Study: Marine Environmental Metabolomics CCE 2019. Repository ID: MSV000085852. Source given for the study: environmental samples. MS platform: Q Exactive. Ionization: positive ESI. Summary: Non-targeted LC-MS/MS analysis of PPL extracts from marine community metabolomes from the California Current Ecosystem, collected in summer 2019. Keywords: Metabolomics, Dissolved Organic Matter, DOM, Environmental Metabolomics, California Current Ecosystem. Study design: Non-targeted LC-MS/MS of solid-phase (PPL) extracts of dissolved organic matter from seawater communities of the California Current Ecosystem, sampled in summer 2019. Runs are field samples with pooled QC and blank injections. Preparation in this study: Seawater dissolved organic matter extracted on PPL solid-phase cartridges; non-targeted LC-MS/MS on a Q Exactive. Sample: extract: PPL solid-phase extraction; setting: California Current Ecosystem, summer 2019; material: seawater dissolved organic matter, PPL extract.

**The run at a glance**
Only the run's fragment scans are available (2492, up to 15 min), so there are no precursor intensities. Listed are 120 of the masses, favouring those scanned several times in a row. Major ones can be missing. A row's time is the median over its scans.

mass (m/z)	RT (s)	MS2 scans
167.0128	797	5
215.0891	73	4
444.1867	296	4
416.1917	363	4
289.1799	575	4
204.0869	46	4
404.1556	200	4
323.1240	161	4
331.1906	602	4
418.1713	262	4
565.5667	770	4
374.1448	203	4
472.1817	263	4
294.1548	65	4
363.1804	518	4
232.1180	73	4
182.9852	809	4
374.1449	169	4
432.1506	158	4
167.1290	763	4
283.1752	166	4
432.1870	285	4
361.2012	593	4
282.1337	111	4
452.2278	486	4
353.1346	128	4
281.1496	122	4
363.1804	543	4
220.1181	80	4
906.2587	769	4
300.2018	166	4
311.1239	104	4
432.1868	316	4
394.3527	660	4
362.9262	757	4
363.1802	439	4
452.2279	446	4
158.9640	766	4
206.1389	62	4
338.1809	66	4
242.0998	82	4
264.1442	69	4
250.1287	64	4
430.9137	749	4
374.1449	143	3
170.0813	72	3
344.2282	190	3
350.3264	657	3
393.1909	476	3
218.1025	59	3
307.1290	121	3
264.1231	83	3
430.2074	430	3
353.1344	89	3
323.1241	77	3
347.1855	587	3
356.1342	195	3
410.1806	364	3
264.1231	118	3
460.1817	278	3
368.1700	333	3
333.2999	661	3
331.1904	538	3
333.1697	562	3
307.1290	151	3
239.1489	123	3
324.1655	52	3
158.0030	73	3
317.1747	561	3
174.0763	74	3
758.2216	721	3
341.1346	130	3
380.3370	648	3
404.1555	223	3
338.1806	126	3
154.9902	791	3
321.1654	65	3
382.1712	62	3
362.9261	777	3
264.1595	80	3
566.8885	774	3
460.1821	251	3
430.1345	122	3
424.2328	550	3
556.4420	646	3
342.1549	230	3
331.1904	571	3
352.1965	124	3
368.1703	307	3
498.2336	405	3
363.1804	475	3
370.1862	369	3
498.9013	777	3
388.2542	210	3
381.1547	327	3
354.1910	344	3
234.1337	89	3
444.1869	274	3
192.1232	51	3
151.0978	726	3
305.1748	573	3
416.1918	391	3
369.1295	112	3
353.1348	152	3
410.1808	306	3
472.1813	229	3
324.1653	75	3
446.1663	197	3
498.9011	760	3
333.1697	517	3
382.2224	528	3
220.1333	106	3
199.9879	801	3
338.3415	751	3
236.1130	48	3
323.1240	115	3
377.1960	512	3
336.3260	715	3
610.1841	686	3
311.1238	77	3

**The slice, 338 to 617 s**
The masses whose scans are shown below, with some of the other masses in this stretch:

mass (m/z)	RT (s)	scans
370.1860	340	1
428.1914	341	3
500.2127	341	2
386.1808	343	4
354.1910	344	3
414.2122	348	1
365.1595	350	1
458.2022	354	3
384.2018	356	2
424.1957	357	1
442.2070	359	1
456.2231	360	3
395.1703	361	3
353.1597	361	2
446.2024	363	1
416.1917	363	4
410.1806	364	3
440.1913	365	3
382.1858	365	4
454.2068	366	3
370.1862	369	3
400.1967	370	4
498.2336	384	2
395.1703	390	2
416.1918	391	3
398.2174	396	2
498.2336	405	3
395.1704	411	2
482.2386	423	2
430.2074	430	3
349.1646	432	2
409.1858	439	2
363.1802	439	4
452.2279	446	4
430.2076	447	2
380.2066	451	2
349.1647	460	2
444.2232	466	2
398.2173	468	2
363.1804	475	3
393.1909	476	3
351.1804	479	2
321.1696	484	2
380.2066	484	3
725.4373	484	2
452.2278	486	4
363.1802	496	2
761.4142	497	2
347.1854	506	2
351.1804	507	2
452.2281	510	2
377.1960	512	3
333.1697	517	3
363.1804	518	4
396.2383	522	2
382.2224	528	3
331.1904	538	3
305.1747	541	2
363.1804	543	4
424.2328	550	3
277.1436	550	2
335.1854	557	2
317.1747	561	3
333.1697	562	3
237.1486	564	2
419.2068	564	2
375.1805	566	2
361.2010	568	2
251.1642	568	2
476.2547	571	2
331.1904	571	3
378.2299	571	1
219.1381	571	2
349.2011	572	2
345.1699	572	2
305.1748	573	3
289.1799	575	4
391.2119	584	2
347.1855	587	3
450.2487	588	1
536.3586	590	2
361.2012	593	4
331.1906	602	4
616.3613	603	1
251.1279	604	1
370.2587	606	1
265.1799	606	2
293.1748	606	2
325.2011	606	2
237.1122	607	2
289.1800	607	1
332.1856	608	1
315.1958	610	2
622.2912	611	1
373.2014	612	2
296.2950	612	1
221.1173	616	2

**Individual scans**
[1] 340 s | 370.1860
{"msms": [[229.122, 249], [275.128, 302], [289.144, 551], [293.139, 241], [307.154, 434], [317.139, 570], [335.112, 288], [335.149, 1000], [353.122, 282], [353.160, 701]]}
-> Ion C18H28NO7+, likely [M+NH4]+ of C18H24O7; structure open.
Peak assignments: 353.160: C18H25O7+ loss of NH3; 335.149: C18H23O6+ loss of H2O + NH3; 317.139: C18H21O5+ loss of 2 H2O + NH3; 307.154: C17H23O5+ loss of CH5NO2; 293.139: C16H21O5+ loss of C2H7NO2; 289.144: C17H21O4+; 275.128: C16H19O4+; 229.122: C15H17O2+

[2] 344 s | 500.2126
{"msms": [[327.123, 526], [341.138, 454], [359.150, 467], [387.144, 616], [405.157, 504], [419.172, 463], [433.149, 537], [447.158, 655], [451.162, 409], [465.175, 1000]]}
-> Ion C23H34NO11+, likely [M+NH4]+ of C23H30O11; structure open.
Peak assignments: 465.175: C23H29O10+ loss of H2O + NH3; 451.162: C22H27O10+; 433.149: C22H25O9+; 419.172: C22H27O8+; 405.157: C21H25O8+; 387.144: C21H23O7+; 359.150: C20H23O6+; 341.138: C20H21O5+

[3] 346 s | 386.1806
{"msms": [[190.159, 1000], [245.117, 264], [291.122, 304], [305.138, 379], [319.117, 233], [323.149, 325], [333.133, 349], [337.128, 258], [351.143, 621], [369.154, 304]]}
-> The ion is C18H28NO8+.
Peak assignments: 369.154: C18H25O8+ loss of NH3; 351.143: C18H23O7+ loss of H2O + NH3; 337.128: C17H21O7+; 333.133: C18H21O6+ loss of 2 H2O + NH3; 323.149: C17H23O6+ loss of CH5NO2; 319.117: C17H19O6+; 305.138: C17H21O5+; 291.122: C16H19O5+; 245.117: C15H17O3+; 190.159: C13H20N+ loss of C5H8O8

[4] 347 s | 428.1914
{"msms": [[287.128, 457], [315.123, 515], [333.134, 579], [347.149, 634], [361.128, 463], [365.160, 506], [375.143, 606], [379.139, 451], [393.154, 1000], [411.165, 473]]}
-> Ion C20H30NO9+, likely [M+NH4]+ of C20H26O9; structure open.
Peak assignments: 411.165: C20H27O9+ loss of NH3; 393.154: C20H25O8+ loss of H2O + NH3; 379.139: C19H23O8+; 375.143: C20H23O7+ loss of 2 H2O + NH3; 365.160: C19H25O7+ loss of CH5NO2; 361.128: C19H21O7+; 347.149: C19H23O6+; 333.134: C18H21O6+; 315.123: C18H19O5+; 287.128: C17H19O4+

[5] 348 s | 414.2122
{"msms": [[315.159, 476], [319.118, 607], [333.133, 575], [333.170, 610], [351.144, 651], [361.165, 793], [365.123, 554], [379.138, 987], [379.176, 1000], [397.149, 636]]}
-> Ion C20H32NO8+, likely [M+NH4]+ of C20H28O8; structure open.
Peak assignments: 379.176: C20H27O7+ loss of H2O + NH3; 361.165: C20H25O6+ loss of 2 H2O + NH3; 351.144: C18H23O7+; 333.170: C19H25O5+; 333.133: C18H21O6+; 319.118: C17H19O6+; 315.159: C19H23O4+

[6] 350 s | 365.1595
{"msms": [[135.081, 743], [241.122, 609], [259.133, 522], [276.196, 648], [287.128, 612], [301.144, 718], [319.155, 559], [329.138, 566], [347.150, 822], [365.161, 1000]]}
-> The ion is C19H25O7+.
Peak assignments: 365.161: C19H25O7+ (precursor); 347.150: C19H23O6+ loss of H2O; 329.138: C19H21O5+ loss of 2 H2O; 319.155: C18H23O5+ loss of CH2O2; 301.144: C18H21O4+ loss of CH2O2 + H2O; 287.128: C17H19O4+ loss of C2H6O3; 259.133: C16H19O3+ loss of C3H6O4; 241.122: C16H17O2+ loss of C3H8O5; 135.081: C9H11O+

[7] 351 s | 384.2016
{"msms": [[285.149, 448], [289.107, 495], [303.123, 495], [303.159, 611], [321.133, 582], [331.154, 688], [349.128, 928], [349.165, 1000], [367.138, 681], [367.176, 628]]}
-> Ion C19H30NO7+, likely [M+NH4]+ of C19H26O7; structure open.
Peak assignments: 367.176: C19H27O7+ loss of NH3; 349.165: C19H25O6+ loss of H2O + NH3; 331.154: C19H23O5+ loss of 2 H2O + NH3; 321.133: C17H21O6+; 303.159: C18H23O4+; 303.123: C17H19O5+; 289.107: C16H17O5+; 285.149: C18H21O3+

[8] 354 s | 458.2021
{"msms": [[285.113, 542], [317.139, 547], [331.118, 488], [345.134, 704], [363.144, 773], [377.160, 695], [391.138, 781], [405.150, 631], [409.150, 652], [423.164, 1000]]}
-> Ion C21H32NO10+, likely [M+NH4]+ of C21H28O10; structure open.
Peak assignments: 423.164: C21H27O9+ loss of H2O + NH3; 409.150: C20H25O9+; 391.138: C20H23O8+; 377.160: C20H25O7+; 363.144: C19H23O7+; 345.134: C19H21O6+; 331.118: C18H19O6+; 317.139: C18H21O5+

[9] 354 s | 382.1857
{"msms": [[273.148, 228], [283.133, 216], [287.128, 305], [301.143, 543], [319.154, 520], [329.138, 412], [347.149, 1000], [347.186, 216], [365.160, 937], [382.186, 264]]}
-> Ion C19H28NO7+, likely [M+NH4]+ of C19H24O7; structure open.
Peak assignments: 382.186: C19H28NO7+ (precursor); 365.160: C19H25O7+ loss of NH3; 347.149: C19H23O6+ loss of H2O + NH3; 329.138: C19H21O5+ loss of 2 H2O + NH3; 319.154: C18H23O5+ loss of CH5NO2; 301.143: C18H21O4+; 287.128: C17H19O4+; 283.133: C18H19O3+; 273.148: C17H21O3+ loss of C2H7NO4

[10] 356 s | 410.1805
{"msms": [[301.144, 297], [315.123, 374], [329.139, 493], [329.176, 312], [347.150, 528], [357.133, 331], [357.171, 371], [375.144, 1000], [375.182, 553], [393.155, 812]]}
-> The ion is C20H28NO8+.
Peak assignments: 393.155: C20H25O8+ loss of NH3; 375.144: C20H23O7+ loss of H2O + NH3; 357.133: C20H21O6+ loss of 2 H2O + NH3; 347.150: C19H23O6+ loss of CH5NO2; 329.139: C19H21O5+; 315.123: C18H19O5+; 301.144: C18H21O4+ loss of C2H7NO4

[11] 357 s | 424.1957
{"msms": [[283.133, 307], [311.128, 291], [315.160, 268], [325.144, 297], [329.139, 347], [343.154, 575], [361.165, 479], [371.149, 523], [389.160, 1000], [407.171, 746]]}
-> Ion C21H30NO8+, likely [M+NH4]+ of C21H26O8; structure open.
Peak assignments: 407.171: C21H27O8+ loss of NH3; 389.160: C21H25O7+ loss of H2O + NH3; 371.149: C21H23O6+ loss of 2 H2O + NH3; 361.165: C20H25O6+ loss of CH5NO2; 343.154: C20H23O5+; 329.139: C19H21O5+; 325.144: C20H21O4+; 315.160: C19H23O4+ loss of C2H7NO4; 311.128: C19H19O4+; 283.133: C18H19O3+

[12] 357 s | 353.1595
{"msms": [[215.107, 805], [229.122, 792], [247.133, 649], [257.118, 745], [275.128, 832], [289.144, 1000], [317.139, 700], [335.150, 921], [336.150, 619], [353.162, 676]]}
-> The ion is C18H25O7+.
Peak assignments: 353.162: C18H25O7+ (precursor); 335.150: C18H23O6+ loss of H2O; 317.139: C18H21O5+ loss of 2 H2O; 289.144: C17H21O4+ loss of CH2O2 + H2O; 275.128: C16H19O4+ loss of C2H6O3; 257.118: C16H17O3+; 247.133: C15H19O3+ loss of C3H6O4; 229.122: C15H17O2+ loss of C3H8O5; 215.107: C14H15O2+ loss of C4H10O5

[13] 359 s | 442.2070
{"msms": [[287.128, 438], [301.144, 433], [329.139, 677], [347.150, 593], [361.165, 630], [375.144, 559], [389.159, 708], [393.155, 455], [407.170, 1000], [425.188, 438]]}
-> Ion C21H32NO9+, likely [M+NH4]+ of C21H28O9; structure open.
Peak assignments: 407.170: C21H27O8+ loss of H2O + NH3; 393.155: C20H25O8+; 389.159: C21H25O7+ loss of 2 H2O + NH3; 375.144: C20H23O7+; 361.165: C20H25O6+; 347.150: C19H23O6+; 329.139: C19H21O5+; 301.144: C18H21O4+

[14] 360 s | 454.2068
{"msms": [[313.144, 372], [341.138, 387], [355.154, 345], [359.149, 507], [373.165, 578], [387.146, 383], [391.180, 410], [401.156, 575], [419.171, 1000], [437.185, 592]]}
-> Ion C22H32NO9+, likely [M+NH4]+ of C22H28O9; structure open.
Peak assignments: 419.171: C22H27O8+ loss of H2O + NH3; 387.146: C21H23O7+; 373.165: C21H25O6+; 359.149: C20H23O6+; 355.154: C21H23O5+; 341.138: C20H21O5+; 313.144: C19H21O4+

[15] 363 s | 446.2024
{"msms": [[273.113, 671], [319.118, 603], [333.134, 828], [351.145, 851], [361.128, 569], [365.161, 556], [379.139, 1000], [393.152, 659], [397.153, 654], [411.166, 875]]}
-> Ion C20H32NO10+, likely [M+NH4]+ of C20H28O10; structure open.
Peak assignments: 411.166: C20H27O9+ loss of H2O + NH3; 379.139: C19H23O8+; 365.161: C19H25O7+; 361.128: C19H21O7+; 351.145: C18H23O7+; 333.134: C18H21O6+; 319.118: C17H19O6+

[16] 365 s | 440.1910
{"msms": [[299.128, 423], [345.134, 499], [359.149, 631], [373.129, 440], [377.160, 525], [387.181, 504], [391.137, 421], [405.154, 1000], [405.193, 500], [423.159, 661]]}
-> Ion C21H30NO9+, likely [M+NH4]+ of C21H26O9; structure open.
Peak assignments: 405.154: C21H25O8+ loss of H2O + NH3; 377.160: C20H25O7+ loss of CH5NO2; 373.129: C20H21O7+; 359.149: C20H23O6+; 345.134: C19H21O6+; 299.128: C18H19O4+

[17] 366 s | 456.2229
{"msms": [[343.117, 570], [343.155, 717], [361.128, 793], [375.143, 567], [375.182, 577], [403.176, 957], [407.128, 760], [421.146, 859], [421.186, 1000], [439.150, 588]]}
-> The ion is C22H34NO9+.
Peak assignments: 421.186: C22H29O8+ loss of H2O + NH3; 403.176: C22H27O7+ loss of 2 H2O + NH3; 375.182: C21H27O6+; 375.143: C20H23O7+; 361.128: C19H21O7+; 343.155: C20H23O5+; 343.117: C19H19O6+

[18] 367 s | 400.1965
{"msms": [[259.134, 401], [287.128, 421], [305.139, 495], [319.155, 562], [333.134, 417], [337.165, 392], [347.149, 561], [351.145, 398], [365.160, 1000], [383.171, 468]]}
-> Ion C19H30NO8+, likely [M+NH4]+ of C19H26O8; structure open.
Peak assignments: 383.171: C19H27O8+ loss of NH3; 365.160: C19H25O7+ loss of H2O + NH3; 351.145: C18H23O7+; 347.149: C19H23O6+ loss of 2 H2O + NH3; 337.165: C18H25O6+ loss of CH5NO2; 333.134: C18H21O6+; 319.155: C18H23O5+; 305.139: C17H21O5+; 287.128: C17H19O4+; 259.134: C16H19O3+

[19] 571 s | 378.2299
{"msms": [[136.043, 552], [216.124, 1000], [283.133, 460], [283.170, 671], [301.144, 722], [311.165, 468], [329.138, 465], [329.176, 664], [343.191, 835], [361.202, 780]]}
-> Not annotated.

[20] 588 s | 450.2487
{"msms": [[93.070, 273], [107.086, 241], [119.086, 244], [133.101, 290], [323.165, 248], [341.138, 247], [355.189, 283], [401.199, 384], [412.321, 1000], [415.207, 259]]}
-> Ion C24H36NO7+, likely [M+NH4]+ of C24H32O7; structure open.
Peak assignments: 323.165: C21H23O3+; 133.101: C10H13+; 119.086: C9H11+; 107.086: C8H11+; 93.070: C7H9+

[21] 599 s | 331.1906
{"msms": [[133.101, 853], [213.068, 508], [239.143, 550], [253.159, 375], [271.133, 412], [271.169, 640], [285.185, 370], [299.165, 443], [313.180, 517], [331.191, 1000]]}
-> The ion is C20H27O4+.
Peak assignments: 331.191: C20H27O4+ (precursor); 313.180: C20H25O3+ loss of H2O; 299.165: C19H23O3+ loss of CH4O; 285.185: C19H25O2+ loss of CH2O2; 271.169: C18H23O2+ loss of C2H4O2; 271.133: C17H19O3+ loss of C3H8O; 253.159: C18H21O+ loss of C2H6O3; 239.143: C17H19O+ loss of C3H8O3; 133.101: C10H13+ loss of C10H14O4

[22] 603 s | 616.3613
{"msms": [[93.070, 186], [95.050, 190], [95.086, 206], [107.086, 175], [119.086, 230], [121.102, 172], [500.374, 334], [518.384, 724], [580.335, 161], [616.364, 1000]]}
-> Mass differences fit H3PO4 to 518.384. Ranked ion formulas (unconfirmed): C31H55NO9P+, score 0.61. Top candidate: [M+H]+ of C31H54NO9P. Assuming C31H55NO9P+: fragments: 518.384 C31H52NO5+, 121.102 C9H13+, 119.086 C9H11+, 107.086 C8H11+, 95.086 C7H11+, 95.050 C6H7O+, 93.070 C7H9+.

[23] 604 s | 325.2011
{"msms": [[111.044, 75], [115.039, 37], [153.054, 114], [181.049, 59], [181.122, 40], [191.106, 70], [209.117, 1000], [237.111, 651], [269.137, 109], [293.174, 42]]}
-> The ion is C18H29O5+. This scan alone may not settle the call.

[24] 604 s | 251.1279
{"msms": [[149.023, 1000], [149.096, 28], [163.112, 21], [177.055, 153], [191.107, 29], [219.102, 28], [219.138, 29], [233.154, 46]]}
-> Ion C14H19O4+, likely [M+H]+ of C14H18O4; structure open.
Peak assignments: 177.055: C10H9O3+ loss of C4H10O; 149.023: C8H5O3+ loss of C6H14O

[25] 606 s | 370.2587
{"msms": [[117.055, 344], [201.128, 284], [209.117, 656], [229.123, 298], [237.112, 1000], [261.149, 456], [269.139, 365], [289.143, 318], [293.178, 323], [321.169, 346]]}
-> Tentative composition C20H36NO5+.
Peak assignments: 269.139: C14H21O5+ loss of C6H15N; 209.117: C12H17O3+ loss of C8H19NO2; 201.128: C14H17O+; 117.055: C5H9O3+

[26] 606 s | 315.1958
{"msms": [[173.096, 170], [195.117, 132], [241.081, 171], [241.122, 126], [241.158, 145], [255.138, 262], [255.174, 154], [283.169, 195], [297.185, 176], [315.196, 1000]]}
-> The ion is C20H27O3+.
Peak assignments: 315.196: C20H27O3+ (precursor); 297.185: C20H25O2+ loss of H2O; 283.169: C19H23O2+ loss of CH4O; 255.174: C18H23O+ loss of C2H4O2; 255.138: C17H19O2+ loss of C3H8O; 241.158: C17H21O+ loss of C3H6O2; 241.122: C16H17O2+ loss of C4H10O; 195.117: C15H15+ loss of C5H12O3; 173.096: C12H13O+ loss of C8H14O2

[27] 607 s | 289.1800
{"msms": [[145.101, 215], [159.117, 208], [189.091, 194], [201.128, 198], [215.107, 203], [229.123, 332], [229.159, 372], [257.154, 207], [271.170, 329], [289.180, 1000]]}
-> The ion is C18H25O3+.
Peak assignments: 289.180: C18H25O3+ (precursor); 271.170: C18H23O2+ loss of H2O; 257.154: C17H21O2+ loss of CH4O; 229.159: C16H21O+ loss of C2H4O2; 229.123: C15H17O2+ loss of C3H8O; 215.107: C14H15O2+ loss of C4H10O; 201.128: C14H17O+ loss of C4H8O2; 189.091: C12H13O2+ loss of C6H12O; 159.117: C12H15+ loss of C6H10O3; 145.101: C11H13+ loss of C7H12O3

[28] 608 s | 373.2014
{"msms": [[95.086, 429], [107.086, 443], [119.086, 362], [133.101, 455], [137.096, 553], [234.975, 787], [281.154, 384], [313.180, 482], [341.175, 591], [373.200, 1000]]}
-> The ion is C22H29O5+.
Peak assignments: 373.200: C22H29O5+ (precursor); 341.175: C21H25O4+ loss of CH4O; 313.180: C20H25O3+ loss of C2H4O2; 281.154: C19H21O2+ loss of C3H8O3; 137.096: C9H13O+; 133.101: C10H13+; 119.086: C9H11+; 107.086: C8H11+; 95.086: C7H11+

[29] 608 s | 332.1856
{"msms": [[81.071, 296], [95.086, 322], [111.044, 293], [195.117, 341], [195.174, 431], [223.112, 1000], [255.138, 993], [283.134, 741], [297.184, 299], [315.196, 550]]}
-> Ranked ion formulas (unconfirmed): C19H26NO4+, score 0.86. Top candidate: [M+NH4]+ of C19H22O4. Assuming C19H26NO4+: peaks explained: 283.134 C18H19O3+, 255.138 C17H19O2+, 223.112 C16H15O+, 195.174 C13H23O+, 195.117 C15H15+, 111.044 C6H7O2+, 95.086 C7H11+, 81.071 C6H9+.

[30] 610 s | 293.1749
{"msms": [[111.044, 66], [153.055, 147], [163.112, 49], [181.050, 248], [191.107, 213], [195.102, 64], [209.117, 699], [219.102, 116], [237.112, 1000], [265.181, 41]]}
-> The ion is C17H25O4+.
Peak assignments: 265.181: C16H25O3+ loss of CO; 237.112: C13H17O4+ loss of C4H8; 219.102: C13H15O3+ loss of C4H10O; 209.117: C12H17O3+ loss of C5H8O; 195.102: C11H15O3+ loss of C6H10O; 191.107: C12H15O2+ loss of C5H10O2; 181.050: C9H9O4+ loss of C8H16; 163.112: C11H15O+ loss of C6H10O3; 153.055: C8H9O3+ loss of C9H16O; 111.044: C6H7O2+ loss of C11H18O2

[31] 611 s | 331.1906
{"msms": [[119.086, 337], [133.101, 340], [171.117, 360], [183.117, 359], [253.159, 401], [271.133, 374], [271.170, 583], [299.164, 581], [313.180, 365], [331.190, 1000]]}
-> The ion is C20H27O4+.
Peak assignments: 331.190: C20H27O4+ (precursor); 313.180: C20H25O3+ loss of H2O; 299.164: C19H23O3+ loss of CH4O; 271.170: C18H23O2+ loss of C2H4O2; 271.133: C17H19O3+ loss of C3H8O; 253.159: C18H21O+ loss of C2H6O3; 183.117: C14H15+ loss of C6H12O4; 171.117: C13H15+ loss of C7H12O4; 133.101: C10H13+ loss of C10H14O4; 119.086: C9H11+

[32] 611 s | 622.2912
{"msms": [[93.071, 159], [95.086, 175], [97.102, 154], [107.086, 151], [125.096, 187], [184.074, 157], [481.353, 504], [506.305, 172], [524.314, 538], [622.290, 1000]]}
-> Mass differences fit H3PO4 to 524.314. Fragments with one fitting formula: 125.096 C8H13O+, 107.086 C8H11+, 97.102 C7H13+, 95.086 C7H11+, 93.071 C7H9+.

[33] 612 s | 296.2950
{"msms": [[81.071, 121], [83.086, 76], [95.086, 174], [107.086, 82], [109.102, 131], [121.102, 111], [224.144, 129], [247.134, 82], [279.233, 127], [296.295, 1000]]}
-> Tentative composition C19H38NO+.

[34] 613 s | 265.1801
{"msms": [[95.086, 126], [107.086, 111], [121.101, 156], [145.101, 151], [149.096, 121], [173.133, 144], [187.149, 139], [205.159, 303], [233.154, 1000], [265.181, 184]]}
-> Ion C16H25O3+, likely [M+H]+ of C16H24O3; structure open.
Peak assignments: 265.181: C16H25O3+ (precursor); 233.154: C15H21O2+ loss of CH4O; 205.159: C14H21O+ loss of C2H4O2; 187.149: C14H19+ loss of C2H6O3; 173.133: C13H17+ loss of C3H8O3; 149.096: C10H13O+ loss of C6H12O2; 145.101: C11H13+ loss of C5H12O3; 121.101: C9H13+ loss of C7H12O3; 107.086: C8H11+ loss of C8H14O3; 95.086: C7H11+ loss of C9H14O3

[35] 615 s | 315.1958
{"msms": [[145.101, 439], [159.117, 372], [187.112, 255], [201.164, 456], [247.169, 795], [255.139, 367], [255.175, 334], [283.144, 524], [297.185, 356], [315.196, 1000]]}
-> The ion is C20H27O3+.
Peak assignments: 315.196: C20H27O3+ (precursor); 297.185: C20H25O2+ loss of H2O; 255.175: C18H23O+ loss of C2H4O2; 255.139: C17H19O2+ loss of C3H8O; 247.169: C16H23O2+ loss of C4H4O; 201.164: C15H21+ loss of C5H6O3; 187.112: C13H15O+ loss of C7H12O2; 159.117: C12H15+ loss of C8H12O3; 145.101: C11H13+ loss of C9H14O3

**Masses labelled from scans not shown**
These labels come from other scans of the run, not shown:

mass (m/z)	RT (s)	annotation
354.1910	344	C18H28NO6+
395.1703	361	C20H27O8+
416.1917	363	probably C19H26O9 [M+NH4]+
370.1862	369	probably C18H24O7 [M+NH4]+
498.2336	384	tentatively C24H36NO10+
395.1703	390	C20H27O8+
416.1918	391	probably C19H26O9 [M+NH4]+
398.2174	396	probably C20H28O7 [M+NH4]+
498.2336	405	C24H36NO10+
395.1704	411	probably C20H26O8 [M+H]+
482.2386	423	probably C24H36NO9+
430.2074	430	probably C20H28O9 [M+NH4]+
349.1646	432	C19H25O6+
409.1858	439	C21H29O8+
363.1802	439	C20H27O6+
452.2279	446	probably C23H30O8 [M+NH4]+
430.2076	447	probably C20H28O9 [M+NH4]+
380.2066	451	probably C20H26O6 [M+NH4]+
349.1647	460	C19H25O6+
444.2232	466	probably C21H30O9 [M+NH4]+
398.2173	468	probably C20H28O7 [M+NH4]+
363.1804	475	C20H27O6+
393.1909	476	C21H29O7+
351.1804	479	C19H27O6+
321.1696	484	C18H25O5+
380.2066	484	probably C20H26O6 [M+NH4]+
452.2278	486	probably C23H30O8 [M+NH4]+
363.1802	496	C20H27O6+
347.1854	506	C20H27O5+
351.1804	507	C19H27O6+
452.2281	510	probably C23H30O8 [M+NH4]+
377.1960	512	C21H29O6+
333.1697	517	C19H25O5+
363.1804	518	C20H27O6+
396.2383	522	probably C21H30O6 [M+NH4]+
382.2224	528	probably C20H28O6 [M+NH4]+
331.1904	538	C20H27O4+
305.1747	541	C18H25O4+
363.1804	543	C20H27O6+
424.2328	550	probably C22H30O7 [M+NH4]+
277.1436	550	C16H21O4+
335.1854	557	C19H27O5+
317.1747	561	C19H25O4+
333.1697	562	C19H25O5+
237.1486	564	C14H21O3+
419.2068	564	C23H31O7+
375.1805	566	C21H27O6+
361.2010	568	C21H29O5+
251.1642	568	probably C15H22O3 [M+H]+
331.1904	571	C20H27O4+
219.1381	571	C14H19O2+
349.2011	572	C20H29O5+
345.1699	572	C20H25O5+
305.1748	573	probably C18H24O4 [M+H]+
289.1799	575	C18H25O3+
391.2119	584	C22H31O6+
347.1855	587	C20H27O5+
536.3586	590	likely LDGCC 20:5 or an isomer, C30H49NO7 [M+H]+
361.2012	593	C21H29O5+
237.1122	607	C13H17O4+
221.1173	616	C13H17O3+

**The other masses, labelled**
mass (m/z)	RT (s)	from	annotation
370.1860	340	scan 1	probably C18H24O7 [M+NH4]+
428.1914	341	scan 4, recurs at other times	probably C20H26O9 [M+NH4]+ (perhaps background, or a peak's tail)
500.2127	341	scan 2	probably C23H30O11 [M+NH4]+
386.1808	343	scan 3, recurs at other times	C18H28NO8+ (perhaps background, or a peak's tail)
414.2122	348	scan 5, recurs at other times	probably C20H28O8 [M+NH4]+ (perhaps background, or a peak's tail)
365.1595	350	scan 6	C19H25O7+
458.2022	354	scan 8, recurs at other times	probably C21H28O10 [M+NH4]+ (perhaps background, or a peak's tail)
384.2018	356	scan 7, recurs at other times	probably C19H26O7 [M+NH4]+ (perhaps background, or a peak's tail)
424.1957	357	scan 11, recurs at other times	probably C21H26O8 [M+NH4]+ (perhaps background, or a peak's tail)
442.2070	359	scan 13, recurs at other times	probably C21H28O9 [M+NH4]+ (perhaps background, or a peak's tail)
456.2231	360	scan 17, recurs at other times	C22H34NO9+ (perhaps background, or a peak's tail)
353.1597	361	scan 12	C18H25O7+
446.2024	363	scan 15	probably C20H28O10 [M+NH4]+
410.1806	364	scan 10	C20H28NO8+
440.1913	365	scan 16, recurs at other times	probably C21H26O9 [M+NH4]+ (perhaps background, or a peak's tail)
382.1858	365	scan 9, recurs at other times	probably C19H24O7 [M+NH4]+ (perhaps background, or a peak's tail)
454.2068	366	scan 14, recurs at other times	probably C22H28O9 [M+NH4]+ (perhaps background, or a peak's tail)
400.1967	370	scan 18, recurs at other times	probably C19H26O8 [M+NH4]+ (perhaps background, or a peak's tail)
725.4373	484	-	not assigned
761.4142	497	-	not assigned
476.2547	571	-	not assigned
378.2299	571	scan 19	not assigned
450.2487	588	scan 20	probably C24H32O7 [M+NH4]+
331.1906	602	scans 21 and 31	C20H27O4+
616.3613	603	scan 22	not assigned
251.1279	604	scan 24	probably C14H18O4 [M+H]+
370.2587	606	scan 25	tentatively C20H36NO5+
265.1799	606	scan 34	probably C16H24O3 [M+H]+
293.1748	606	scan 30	C17H25O4+
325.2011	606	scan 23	probably C18H29O5+
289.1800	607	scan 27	C18H25O3+
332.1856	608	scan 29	not assigned
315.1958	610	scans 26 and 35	C20H27O3+
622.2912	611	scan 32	not assigned
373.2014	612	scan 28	C22H29O5+
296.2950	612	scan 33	tentatively C19H38NO+